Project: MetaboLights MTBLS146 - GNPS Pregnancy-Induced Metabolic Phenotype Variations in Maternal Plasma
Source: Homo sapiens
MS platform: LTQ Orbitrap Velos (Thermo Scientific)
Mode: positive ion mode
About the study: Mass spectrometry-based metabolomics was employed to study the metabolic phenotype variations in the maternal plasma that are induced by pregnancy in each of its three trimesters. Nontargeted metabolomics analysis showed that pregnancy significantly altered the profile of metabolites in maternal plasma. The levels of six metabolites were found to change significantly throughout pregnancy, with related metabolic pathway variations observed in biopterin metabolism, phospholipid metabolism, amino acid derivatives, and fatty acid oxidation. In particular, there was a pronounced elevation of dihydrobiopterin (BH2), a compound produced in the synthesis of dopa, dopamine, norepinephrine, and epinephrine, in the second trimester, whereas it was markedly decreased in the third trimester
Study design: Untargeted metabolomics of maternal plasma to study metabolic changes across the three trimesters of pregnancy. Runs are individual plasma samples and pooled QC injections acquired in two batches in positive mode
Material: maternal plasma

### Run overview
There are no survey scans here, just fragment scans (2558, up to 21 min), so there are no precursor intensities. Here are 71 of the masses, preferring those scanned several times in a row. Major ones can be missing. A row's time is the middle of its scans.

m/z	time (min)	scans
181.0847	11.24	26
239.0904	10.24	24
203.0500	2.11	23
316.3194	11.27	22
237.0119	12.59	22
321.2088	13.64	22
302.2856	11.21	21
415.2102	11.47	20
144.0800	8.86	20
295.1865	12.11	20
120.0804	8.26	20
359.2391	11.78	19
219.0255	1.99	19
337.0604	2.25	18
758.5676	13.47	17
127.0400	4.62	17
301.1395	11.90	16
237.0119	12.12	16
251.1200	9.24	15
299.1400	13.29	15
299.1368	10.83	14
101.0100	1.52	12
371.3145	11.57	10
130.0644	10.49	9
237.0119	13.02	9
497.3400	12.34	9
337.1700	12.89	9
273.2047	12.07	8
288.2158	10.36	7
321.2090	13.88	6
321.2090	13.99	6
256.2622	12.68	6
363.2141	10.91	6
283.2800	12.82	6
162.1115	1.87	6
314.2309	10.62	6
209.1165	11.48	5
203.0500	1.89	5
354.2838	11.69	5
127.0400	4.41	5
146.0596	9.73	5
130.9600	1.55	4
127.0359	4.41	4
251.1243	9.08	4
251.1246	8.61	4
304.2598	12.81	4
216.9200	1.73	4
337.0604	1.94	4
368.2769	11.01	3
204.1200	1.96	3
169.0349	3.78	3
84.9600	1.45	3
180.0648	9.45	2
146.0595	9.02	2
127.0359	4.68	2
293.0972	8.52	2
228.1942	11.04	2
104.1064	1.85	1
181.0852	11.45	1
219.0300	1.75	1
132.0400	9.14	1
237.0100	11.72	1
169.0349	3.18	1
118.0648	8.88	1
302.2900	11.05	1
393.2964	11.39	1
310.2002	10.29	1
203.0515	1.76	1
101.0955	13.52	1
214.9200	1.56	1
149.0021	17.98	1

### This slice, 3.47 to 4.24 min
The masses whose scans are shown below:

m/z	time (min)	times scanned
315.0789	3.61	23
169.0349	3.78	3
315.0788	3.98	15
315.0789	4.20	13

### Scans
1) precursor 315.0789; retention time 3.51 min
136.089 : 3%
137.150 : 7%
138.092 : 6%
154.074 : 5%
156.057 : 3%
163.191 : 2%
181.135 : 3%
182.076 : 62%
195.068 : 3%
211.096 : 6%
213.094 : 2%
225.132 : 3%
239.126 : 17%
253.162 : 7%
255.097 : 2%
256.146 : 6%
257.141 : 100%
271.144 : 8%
Ion formula C10H16N2NaO8+; adduct and structure open. This scan alone may not settle the call. Some main peaks are unassigned, so the spectrum may be mixed.

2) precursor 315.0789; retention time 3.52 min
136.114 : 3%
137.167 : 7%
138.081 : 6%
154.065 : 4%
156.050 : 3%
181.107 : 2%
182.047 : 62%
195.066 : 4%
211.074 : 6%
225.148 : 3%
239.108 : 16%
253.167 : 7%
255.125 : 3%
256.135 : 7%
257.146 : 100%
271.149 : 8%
Best ion formula, uncertain: C10H16N2NaO8+. This scan alone may not settle the call. Some main peaks are unassigned, so the spectrum may be mixed.

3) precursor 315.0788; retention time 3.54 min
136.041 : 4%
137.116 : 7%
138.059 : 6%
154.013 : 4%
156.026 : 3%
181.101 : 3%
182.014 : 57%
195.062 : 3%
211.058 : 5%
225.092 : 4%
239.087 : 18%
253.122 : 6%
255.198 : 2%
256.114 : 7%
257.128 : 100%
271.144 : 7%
Best ion formula, uncertain: C10H16N2NaO8+. This scan alone may not settle the call. Some main peaks are unassigned, so the spectrum may be mixed.

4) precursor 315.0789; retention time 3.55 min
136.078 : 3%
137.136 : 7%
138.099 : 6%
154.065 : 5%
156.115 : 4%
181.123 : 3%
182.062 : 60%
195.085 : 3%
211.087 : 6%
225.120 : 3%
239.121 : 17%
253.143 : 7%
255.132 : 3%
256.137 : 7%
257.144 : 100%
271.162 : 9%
Best ion formula, uncertain: C10H16N2NaO8+. This scan alone may not settle the call. Some main peaks are unassigned, so the spectrum may be mixed.

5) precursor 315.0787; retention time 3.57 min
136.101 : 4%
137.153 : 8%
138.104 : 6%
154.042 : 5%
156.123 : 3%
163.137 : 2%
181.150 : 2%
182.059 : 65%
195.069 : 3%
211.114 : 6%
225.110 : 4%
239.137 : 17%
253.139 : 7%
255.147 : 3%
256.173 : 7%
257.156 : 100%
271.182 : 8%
Ion formula C10H16N2NaO8+; adduct and structure open. This scan alone may not settle the call. Some main peaks are unassigned, so the spectrum may be mixed.

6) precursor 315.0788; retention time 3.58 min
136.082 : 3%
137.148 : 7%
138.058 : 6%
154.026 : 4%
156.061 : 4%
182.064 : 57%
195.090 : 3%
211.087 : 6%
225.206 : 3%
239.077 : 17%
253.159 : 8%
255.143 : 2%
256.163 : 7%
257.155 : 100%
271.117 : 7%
Ion formula C10H16N2NaO8+; adduct and structure open. This scan alone may not settle the call. Some main peaks are unassigned, so the spectrum may be mixed.

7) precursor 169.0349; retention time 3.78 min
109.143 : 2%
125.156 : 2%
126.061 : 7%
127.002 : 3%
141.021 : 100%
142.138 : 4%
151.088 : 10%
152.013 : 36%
Best ion formula, uncertain: C5H5N4O3+. This scan alone may not settle the call. Some main peaks are unassigned, so the spectrum may be mixed.

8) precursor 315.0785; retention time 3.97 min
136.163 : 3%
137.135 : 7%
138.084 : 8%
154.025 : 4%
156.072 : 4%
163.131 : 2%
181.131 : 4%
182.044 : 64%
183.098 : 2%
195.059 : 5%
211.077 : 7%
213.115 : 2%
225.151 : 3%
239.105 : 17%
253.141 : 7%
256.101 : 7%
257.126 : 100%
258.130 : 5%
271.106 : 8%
Best ion formula, uncertain: C10H16N2NaO8+. This scan alone may not settle the call. Some main peaks are unassigned, so the spectrum may be mixed.

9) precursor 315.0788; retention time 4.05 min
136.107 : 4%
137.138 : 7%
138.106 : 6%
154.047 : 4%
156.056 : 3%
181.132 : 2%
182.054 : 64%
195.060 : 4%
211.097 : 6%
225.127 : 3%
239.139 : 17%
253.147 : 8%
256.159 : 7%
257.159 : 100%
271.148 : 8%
Ion formula C10H16N2NaO8+; adduct and structure open. This scan alone may not settle the call. Some main peaks are unassigned, so the spectrum may be mixed.

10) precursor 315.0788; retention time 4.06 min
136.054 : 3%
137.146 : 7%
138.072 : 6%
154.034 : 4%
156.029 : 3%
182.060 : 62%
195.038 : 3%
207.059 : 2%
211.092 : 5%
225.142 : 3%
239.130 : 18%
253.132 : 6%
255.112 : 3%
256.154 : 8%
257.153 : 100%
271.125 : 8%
Best ion formula, uncertain: C10H16N2NaO8+. This scan alone may not settle the call. Some main peaks are unassigned, so the spectrum may be mixed.

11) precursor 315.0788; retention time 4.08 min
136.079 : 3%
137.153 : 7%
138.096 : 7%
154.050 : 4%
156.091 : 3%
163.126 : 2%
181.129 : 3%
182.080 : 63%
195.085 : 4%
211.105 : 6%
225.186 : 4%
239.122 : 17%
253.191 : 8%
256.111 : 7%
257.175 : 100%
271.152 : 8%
Best ion formula, uncertain: C10H16N2NaO8+. This scan alone may not settle the call. Some main peaks are unassigned, so the spectrum may be mixed.

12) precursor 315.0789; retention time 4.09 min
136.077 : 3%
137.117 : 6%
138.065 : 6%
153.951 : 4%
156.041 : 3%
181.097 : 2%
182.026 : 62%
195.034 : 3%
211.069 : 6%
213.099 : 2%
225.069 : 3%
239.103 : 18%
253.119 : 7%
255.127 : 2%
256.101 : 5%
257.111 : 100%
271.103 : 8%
Ion formula C10H16N2NaO8+; adduct and structure open. This scan alone may not settle the call. Some main peaks are unassigned, so the spectrum may be mixed.

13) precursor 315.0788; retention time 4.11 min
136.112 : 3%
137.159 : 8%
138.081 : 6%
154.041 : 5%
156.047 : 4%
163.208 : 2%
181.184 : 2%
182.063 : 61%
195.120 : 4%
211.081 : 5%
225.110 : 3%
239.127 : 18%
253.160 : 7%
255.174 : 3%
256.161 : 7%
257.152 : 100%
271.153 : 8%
Best ion formula, uncertain: C10H16N2NaO8+. This scan alone may not settle the call. Some main peaks are unassigned, so the spectrum may be mixed.

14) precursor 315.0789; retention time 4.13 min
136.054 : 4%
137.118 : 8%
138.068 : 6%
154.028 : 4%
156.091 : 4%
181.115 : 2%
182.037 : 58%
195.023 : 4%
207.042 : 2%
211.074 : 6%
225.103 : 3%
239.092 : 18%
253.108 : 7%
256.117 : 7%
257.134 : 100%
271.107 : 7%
Best ion formula, uncertain: C10H16N2NaO8+. This scan alone may not settle the call. Some main peaks are unassigned, so the spectrum may be mixed.

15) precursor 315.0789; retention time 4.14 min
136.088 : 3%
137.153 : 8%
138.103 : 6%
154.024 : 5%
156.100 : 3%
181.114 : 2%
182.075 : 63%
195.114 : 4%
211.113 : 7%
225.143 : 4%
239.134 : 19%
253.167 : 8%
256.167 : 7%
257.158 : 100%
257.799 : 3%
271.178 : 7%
Best ion formula, uncertain: C10H16N2NaO8+. This scan alone may not settle the call. Some main peaks are unassigned, so the spectrum may be mixed.

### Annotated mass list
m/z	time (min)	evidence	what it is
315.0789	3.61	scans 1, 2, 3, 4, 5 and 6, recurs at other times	probably C10H16N2NaO8+ (the spectrum may be mixed) (perhaps background, or a peak's tail)
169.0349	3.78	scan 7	tentatively C5H5N4O3+ (the spectrum may be mixed)
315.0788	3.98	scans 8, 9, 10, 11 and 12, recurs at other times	tentatively C10H16N2NaO8+ (the spectrum may be mixed) (perhaps background, or a peak's tail)
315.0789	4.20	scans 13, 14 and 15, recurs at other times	tentatively C10H16N2NaO8+ (the spectrum may be mixed) (perhaps background, or a peak's tail)